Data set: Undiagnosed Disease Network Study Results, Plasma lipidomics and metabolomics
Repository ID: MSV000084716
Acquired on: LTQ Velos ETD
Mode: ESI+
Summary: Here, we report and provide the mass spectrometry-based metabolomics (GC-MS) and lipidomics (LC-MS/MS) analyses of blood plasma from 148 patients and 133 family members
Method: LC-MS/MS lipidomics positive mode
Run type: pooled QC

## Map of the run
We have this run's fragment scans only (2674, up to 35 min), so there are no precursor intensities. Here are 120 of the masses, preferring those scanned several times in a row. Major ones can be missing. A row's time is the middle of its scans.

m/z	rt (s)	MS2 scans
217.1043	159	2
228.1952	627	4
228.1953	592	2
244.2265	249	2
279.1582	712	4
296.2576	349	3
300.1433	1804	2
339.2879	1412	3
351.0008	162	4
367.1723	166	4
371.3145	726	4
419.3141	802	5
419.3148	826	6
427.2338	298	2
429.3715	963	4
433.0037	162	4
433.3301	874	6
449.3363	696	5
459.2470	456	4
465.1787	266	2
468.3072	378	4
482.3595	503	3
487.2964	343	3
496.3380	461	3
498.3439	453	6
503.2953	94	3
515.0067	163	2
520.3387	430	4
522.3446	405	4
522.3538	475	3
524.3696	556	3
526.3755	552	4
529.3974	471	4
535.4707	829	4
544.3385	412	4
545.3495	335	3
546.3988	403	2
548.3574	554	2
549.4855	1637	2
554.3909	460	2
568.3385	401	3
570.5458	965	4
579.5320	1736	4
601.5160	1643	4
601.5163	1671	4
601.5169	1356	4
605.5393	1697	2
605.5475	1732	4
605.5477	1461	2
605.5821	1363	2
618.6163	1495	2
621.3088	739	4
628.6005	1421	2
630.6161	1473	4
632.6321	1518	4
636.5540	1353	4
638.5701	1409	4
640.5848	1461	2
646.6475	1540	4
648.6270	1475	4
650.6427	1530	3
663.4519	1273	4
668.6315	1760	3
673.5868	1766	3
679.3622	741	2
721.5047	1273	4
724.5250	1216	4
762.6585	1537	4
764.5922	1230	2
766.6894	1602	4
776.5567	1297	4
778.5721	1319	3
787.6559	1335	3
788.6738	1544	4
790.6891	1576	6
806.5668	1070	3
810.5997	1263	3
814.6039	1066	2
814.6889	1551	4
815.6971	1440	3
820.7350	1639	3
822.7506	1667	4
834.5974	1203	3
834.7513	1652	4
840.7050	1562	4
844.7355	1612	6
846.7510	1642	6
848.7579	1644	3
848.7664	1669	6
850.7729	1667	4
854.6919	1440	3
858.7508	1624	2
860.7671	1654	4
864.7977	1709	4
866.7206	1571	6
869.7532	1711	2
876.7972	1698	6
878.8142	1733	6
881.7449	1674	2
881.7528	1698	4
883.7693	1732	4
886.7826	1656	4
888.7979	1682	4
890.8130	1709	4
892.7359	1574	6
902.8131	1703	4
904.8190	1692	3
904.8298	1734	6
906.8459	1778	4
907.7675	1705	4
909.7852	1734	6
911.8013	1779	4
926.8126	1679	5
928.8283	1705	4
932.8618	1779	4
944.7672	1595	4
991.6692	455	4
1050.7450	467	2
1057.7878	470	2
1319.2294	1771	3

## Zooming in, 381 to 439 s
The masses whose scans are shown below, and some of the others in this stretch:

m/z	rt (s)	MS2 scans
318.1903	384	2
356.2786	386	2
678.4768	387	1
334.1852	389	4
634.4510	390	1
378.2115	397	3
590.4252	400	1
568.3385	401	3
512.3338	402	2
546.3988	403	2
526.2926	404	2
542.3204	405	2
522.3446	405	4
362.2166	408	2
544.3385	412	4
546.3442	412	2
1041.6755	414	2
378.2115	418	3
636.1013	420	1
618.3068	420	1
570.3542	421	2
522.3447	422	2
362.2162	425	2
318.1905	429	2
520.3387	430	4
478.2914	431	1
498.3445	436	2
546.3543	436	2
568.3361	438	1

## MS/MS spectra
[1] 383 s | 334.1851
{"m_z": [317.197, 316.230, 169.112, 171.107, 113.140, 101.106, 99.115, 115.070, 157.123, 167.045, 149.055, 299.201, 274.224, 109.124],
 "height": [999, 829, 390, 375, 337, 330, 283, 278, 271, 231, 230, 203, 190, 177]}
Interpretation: Ion formula C15H28NO7+; adduct and structure open. A better scan would help confirm this. Some main peaks are unassigned, so the spectrum may be mixed.

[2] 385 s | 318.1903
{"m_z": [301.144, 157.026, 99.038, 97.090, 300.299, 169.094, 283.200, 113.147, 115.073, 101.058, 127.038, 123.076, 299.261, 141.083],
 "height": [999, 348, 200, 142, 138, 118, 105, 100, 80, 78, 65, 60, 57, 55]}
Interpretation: Ion formula C15H28NO6+; adduct and structure open. A better scan would help confirm this. Some main peaks are unassigned, so the spectrum may be mixed.

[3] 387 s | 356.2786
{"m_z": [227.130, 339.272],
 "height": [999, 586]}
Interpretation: Tentative composition C20H38NO4+.

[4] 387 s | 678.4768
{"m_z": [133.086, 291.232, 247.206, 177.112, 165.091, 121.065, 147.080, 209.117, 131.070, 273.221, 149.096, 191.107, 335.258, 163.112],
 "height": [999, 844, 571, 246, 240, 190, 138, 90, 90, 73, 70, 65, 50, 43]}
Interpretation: [M+NH4]+ of C35H64O11; a weak lead is CCCCCCCCCc1ccc(OCCOCCOCCOCCOCCOCCOCCOCCOCCOCCO)cc1 or something close to it.
Possible structures for C35H64O11 [M+NH4]+ (probability):
CCCCCCCCCc1ccc(OCCOCCOCCOCCOCCOCCOCCOCCOCCOCCO)cc1 (0.34)
CC(C)CC(C)CC(C)c1ccc(OCCOCCOCCOCCOCCOCCOCCOCCOCCOCCO)cc1 (0.06)
CCC(C)CCC(CC)c1ccc(OCCOCCOCCOCCOCCOCCOCCOCCOCCOCCO)cc1 (0.06)
CCCCCCC(C)(C)c1ccc(OCCOCCOCCOCCOCCOCCOCCOCCOCCOCCO)cc1 (0.04)
CC(C)CCCCCCc1ccc(OCCOCCOCCOCCOCCOCCOCCOCCOCCOCCO)cc1 (0.03)
other (0.47)
Peak formulas, by exact mass:
m/z 335.258 C21H35O3+
m/z 291.232 C19H31O2+
m/z 273.221 C19H29O+
m/z 247.206 C17H27O+
m/z 209.117 C12H17O3+
m/z 191.107 C12H15O2+
m/z 177.112 C8H17O4+
m/z 165.091 C10H13O2+
m/z 163.112 C11H15O+
m/z 149.096 C10H13O+
m/z 147.080 C10H11O+
m/z 133.086 C6H13O3+
m/z 131.070 C6H11O3+
m/z 121.065 C8H9O+

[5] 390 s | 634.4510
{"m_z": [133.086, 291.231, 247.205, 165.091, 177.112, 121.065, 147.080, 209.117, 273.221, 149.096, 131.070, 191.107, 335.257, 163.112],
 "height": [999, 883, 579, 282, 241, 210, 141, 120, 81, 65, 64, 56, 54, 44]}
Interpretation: [M+NH4]+ of C33H60O10; best candidate, uncertain: Nonoxynol-9, CCCCCCCCCc1ccc(OCCOCCOCCOCCOCCOCCOCCOCCOCCO)cc1.
Possible structures for C33H60O10 [M+NH4]+ (probability):
Nonoxynol-9, CCCCCCCCCc1ccc(OCCOCCOCCOCCOCCOCCOCCOCCOCCO)cc1 (0.52)
CCC(C)CCC(CC)c1ccc(OCCOCCOCCOCCOCCOCCOCCOCCOCCO)cc1 (0.07)
CCC(C)CC(C)(CC)c1ccc(OCCOCCOCCOCCOCCOCCOCCOCCOCCO)cc1 (0.06)
CCCCCCC(C)(C)c1ccc(OCCOCCOCCOCCOCCOCCOCCOCCOCCO)cc1 (0.05)
other (0.30)
Peak formulas, by exact mass:
m/z 335.257 C21H35O3+
m/z 291.231 C19H31O2+
m/z 273.221 C19H29O+
m/z 247.205 C17H27O+
m/z 209.117 C12H17O3+
m/z 191.107 C12H15O2+
m/z 177.112 C8H17O4+
m/z 165.091 C10H13O2+
m/z 163.112 C11H15O+
m/z 149.096 C10H13O+
m/z 147.080 C10H11O+
m/z 133.086 C6H13O3+
m/z 131.070 C6H11O3+
m/z 121.065 C8H9O+

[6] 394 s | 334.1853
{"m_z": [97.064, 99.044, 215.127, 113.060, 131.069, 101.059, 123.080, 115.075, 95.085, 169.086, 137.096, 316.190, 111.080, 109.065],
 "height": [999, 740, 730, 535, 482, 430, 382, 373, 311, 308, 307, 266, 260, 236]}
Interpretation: Tentative composition C15H28NO7+. This spectrum alone may not be enough to confirm it.
Peak formulas, by exact mass:
m/z 215.127 C11H19O4+
m/z 169.086 C9H13O3+
m/z 137.096 C9H13O+
m/z 131.069 C6H11O3+
m/z 123.080 C8H11O+
m/z 115.075 C6H11O2+
m/z 113.060 C6H9O2+
m/z 111.080 C7H11O+
m/z 109.065 C7H9O+
m/z 101.059 C5H9O2+
m/z 99.044 C5H7O2+
m/z 97.064 C6H9O+
m/z 95.085 C7H11+

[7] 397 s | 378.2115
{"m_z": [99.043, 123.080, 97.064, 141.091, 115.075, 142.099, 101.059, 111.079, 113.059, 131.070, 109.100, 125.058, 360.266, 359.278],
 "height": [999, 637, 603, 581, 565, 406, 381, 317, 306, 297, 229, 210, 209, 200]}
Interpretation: Tentative composition C17H32NO8+. This spectrum alone may not be enough to confirm it.
Peak formulas, by exact mass:
m/z 141.091 C8H13O2+
m/z 131.070 C6H11O3+
m/z 123.080 C8H11O+
m/z 115.075 C6H11O2+
m/z 113.059 C6H9O2+
m/z 111.079 C7H11O+
m/z 109.100 C8H13+
m/z 101.059 C5H9O2+
m/z 99.043 C5H7O2+
m/z 97.064 C6H9O+

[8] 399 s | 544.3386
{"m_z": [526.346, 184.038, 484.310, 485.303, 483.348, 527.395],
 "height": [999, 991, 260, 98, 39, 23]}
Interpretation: Ion formula C28H51NO7P+; adduct and structure open. A better scan would help confirm this. Some main peaks are unassigned, so the spectrum may be mixed.

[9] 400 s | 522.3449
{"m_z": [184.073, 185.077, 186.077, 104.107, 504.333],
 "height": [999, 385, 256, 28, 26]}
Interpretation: A weak lead: LPC 18:2, C26H50NO7P, [M+H]+. What was isolated is the M+2 isotope of that ion.

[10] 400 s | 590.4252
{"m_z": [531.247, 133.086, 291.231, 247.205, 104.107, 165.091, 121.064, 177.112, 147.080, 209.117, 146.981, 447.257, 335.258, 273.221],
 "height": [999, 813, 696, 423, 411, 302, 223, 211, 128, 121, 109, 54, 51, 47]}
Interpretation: Ion formula C31H60NO9+; adduct and structure open.
Peak formulas, by exact mass:
m/z 447.257 C22H39O9+
m/z 291.231 C19H31O2+
m/z 273.221 C19H29O+
m/z 247.205 C17H27O+
m/z 209.117 C12H17O3+
m/z 165.091 C10H13O2+
m/z 147.080 C10H11O+
m/z 121.064 C8H9O+

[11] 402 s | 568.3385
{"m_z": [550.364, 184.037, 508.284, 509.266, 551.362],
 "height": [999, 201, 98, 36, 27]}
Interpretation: Ion formula C30H51NO7P+; adduct and structure open. A better scan would help confirm this. Some main peaks are unassigned, so the spectrum may be mixed.

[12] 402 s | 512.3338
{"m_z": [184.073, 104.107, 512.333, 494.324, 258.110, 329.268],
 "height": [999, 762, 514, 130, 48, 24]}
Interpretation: A weak lead: LPC 16:0;O, C24H50NO8P, [M+H]+.
Peak formulas, by exact mass:
m/z 512.333 C24H51NO8P+ precursor
m/z 494.324 C24H49NO7P+
m/z 258.110 C8H21NO6P+
m/z 184.073 C5H15NO4P+
m/z 104.107 C5H14NO+

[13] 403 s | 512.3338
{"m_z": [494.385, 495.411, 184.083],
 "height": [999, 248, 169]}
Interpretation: Ion formula C24H51NO8P+; adduct and structure open. A better scan would help confirm this. Some main peaks are unassigned, so the spectrum may be mixed.

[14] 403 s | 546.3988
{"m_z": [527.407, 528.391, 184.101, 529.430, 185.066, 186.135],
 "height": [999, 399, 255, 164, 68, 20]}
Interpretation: Ion formula C29H56NO8+; adduct and structure open. A better scan would help confirm this. Some main peaks are unassigned, so the spectrum may be mixed.

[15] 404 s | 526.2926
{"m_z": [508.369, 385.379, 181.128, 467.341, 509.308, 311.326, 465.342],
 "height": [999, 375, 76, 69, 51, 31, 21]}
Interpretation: Ion formula C27H45NO7P+; adduct and structure open. A better scan would help confirm this.

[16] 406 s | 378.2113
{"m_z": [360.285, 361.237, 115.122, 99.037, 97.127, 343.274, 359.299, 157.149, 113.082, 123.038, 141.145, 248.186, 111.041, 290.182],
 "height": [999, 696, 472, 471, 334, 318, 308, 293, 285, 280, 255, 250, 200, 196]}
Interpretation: Small ions: 115.122 C6H15N2+, 113.082 C4H9N4+. Formula: undetermined. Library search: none.

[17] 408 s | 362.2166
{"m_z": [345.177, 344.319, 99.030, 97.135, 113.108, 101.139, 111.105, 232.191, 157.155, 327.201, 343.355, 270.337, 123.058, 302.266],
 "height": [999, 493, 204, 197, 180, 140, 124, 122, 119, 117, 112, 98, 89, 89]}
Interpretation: Ion formula C17H32NO7+; adduct and structure open. A better scan would help confirm this.

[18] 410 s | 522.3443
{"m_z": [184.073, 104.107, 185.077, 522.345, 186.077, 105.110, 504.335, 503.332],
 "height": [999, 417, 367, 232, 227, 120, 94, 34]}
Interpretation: A weak lead: LPC 18:2, C26H50NO7P, [M+H]+. What was isolated is the M+2 isotope of that ion.

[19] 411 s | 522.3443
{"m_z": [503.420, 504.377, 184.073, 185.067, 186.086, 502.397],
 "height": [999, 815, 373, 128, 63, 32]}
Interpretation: Tentative composition C26H51NO7P+. What was isolated is the M+2 isotope of that ion.

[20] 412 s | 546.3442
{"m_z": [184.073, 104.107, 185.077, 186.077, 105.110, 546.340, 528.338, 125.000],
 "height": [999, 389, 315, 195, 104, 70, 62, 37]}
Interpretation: A weak lead: LPC 20:4, C28H50NO7P, [M+H]+. What was isolated is the M+2 isotope of that ion.

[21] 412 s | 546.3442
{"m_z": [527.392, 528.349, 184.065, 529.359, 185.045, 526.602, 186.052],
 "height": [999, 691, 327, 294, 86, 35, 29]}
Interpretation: Tentative composition C28H51NO7P+. What was isolated is the M+2 isotope of that ion.

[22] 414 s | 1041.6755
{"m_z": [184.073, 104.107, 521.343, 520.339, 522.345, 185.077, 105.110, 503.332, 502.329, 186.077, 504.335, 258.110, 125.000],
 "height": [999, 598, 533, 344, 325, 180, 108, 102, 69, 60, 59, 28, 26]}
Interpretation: Tentative composition C52H101N2O14P2+. What was isolated is the M+2 isotope of that ion.

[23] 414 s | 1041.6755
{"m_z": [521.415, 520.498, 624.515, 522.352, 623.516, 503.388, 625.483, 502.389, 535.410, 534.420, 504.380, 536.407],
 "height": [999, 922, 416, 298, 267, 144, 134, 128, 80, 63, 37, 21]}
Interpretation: Tentative composition C52H101N2O14P2+. What was isolated is the M+2 isotope of that ion.

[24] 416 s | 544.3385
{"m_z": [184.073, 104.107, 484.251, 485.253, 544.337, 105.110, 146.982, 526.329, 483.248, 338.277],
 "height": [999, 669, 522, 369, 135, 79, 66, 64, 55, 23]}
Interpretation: Likely the lipid LPC 20:4 (C28H50NO7P, [M+H]+).
Peak formulas, by exact mass:
m/z 544.337 C28H51NO7P+ precursor
m/z 526.329 C28H49NO6P+
m/z 184.073 C5H15NO4P+
m/z 104.107 C5H14NO+

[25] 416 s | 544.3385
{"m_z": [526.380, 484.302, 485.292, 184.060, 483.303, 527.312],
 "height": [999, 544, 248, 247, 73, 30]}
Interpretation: Tentative composition C28H51NO7P+. A better scan would help confirm this. Some main peaks are unassigned, so the spectrum may be mixed.

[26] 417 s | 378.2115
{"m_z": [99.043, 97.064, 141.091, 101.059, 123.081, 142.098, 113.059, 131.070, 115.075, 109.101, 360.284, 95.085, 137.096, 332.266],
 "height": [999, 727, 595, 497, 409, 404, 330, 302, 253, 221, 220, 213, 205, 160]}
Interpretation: Tentative composition C17H32NO8+. A better scan would help confirm this.
Peak formulas, by exact mass:
m/z 141.091 C8H13O2+
m/z 137.096 C9H13O+
m/z 131.070 C6H11O3+
m/z 123.081 C8H11O+
m/z 115.075 C6H11O2+
m/z 113.059 C6H9O2+
m/z 109.101 C8H13+
m/z 101.059 C5H9O2+
m/z 99.043 C5H7O2+
m/z 97.064 C6H9O+
m/z 95.085 C7H11+

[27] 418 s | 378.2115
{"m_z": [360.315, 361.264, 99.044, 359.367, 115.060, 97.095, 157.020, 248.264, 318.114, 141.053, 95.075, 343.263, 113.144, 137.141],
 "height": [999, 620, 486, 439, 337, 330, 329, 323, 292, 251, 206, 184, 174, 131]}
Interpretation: Tentative composition C17H32NO8+. A better scan would help confirm this. Some main peaks are unassigned, so the spectrum may be mixed.

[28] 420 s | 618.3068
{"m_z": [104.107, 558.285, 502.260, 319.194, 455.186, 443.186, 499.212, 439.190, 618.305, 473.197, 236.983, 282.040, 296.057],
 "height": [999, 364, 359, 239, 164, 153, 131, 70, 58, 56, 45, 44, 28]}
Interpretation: Mass differences fit C2H4O2 to 558.285. Small ions: 104.107 C5H14NO+. Formula: undetermined. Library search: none.

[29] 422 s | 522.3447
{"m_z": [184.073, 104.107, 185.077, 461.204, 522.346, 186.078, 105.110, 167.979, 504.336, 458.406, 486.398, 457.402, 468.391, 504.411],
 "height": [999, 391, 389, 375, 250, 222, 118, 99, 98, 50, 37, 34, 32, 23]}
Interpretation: Likely the lipid LPC 18:2 (C26H50NO7P, [M+H]+). What was isolated is the M+2 isotope of that ion.

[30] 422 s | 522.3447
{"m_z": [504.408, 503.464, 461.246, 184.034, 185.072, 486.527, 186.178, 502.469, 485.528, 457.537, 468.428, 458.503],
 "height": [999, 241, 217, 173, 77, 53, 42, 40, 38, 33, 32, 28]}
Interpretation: Tentative composition C26H51NO7P+. What was isolated is the M+2 isotope of that ion.

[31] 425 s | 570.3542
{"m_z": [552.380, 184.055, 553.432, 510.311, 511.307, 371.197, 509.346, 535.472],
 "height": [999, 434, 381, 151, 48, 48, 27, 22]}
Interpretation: Tentative composition C30H53NO7P+. A better scan would help confirm this. Some main peaks are unassigned, so the spectrum may be mixed.

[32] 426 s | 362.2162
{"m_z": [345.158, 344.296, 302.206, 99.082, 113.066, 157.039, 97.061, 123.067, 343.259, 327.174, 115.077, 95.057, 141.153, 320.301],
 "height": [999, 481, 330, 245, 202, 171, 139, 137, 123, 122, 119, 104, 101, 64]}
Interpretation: Ion formula C17H32NO7+; adduct and structure open. A better scan would help confirm this. Some main peaks are unassigned, so the spectrum may be mixed.

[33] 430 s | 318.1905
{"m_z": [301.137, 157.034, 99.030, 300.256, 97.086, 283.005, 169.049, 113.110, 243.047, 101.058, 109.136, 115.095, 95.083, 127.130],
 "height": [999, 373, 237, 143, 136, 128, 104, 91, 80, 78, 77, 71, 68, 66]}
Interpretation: Ion formula C15H28NO6+; adduct and structure open. A better scan would help confirm this. Some main peaks are unassigned, so the spectrum may be mixed.

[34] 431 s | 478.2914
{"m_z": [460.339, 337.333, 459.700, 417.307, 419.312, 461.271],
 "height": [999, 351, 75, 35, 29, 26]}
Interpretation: Tentative composition C23H45NO7P+. A better scan would help confirm this. Some main peaks are unassigned, so the spectrum may be mixed.

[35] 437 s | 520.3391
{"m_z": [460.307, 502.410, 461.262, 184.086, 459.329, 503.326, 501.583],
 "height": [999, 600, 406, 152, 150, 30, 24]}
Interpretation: Ion formula C26H51NO7P+; adduct and structure open. A better scan would help confirm this. Some main peaks are unassigned, so the spectrum may be mixed.

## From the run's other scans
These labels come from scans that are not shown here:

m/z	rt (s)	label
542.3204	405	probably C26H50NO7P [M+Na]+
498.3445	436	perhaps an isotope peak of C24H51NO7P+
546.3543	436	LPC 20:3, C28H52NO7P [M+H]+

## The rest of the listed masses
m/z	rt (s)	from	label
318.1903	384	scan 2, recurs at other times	probably C15H28NO6+ (the spectrum may be mixed) (perhaps background, or a peak's tail)
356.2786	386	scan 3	tentatively C20H38NO4+, in a PEG-type series, so probably a contaminant
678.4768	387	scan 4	tentatively CCCCCCCCCc1ccc(OCCOCCOCCOCCOCCOCCOCCOCCOCCOCCO)cc1 or an isomer, C35H64O11 [M+NH4]+, usually a lab contaminant
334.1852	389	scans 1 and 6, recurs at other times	probably C15H28NO7+ (the spectrum may be mixed) (perhaps background, or a peak's tail)
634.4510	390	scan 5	tentatively Nonoxynol-9, C33H60O10 [M+NH4]+, usually a lab contaminant
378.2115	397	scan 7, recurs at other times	tentatively C17H32NO8+ (perhaps background, or a peak's tail)
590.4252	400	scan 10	C31H60NO9+
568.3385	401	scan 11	probably C30H51NO7P+ (the spectrum may be mixed)
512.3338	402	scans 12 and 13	tentatively LPC 16:0;O, C24H50NO8P [M+H]+
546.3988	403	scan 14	probably C29H56NO8+ (the spectrum may be mixed)
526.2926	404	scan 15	probably C27H45NO7P+
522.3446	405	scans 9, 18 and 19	perhaps an isotope peak of C26H51NO7P+
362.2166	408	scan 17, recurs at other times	probably C17H32NO7+ (perhaps background, or a peak's tail)
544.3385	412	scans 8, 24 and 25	likely LPC 20:4, C28H50NO7P [M+H]+
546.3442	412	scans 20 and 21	perhaps an isotope peak of C28H51NO7P+
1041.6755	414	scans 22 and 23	perhaps an isotope peak of C52H101N2O14P2+
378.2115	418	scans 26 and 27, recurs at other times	tentatively C17H32NO8+ (perhaps background, or a peak's tail)
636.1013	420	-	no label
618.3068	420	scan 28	no label
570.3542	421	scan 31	tentatively C30H53NO7P+ (the spectrum may be mixed)
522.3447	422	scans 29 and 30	perhaps an isotope peak of C26H51NO7P+
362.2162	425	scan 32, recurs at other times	probably C17H32NO7+ (the spectrum may be mixed) (perhaps background, or a peak's tail)
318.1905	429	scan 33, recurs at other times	probably C15H28NO6+ (the spectrum may be mixed) (perhaps background, or a peak's tail)
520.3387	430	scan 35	probably C26H51NO7P+ (the spectrum may be mixed)
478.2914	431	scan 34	tentatively C23H45NO7P+ (the spectrum may be mixed)
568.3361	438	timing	probably [M+Na]+ of the molecule that gives 546.3543 (LPC 20:3)

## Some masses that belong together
- At 436 s, 2 masses probably come from one molecule, LPC 20:3 (C28H52NO7P): 546.3543 [M+H]+ and 568.3361 [M+Na]+.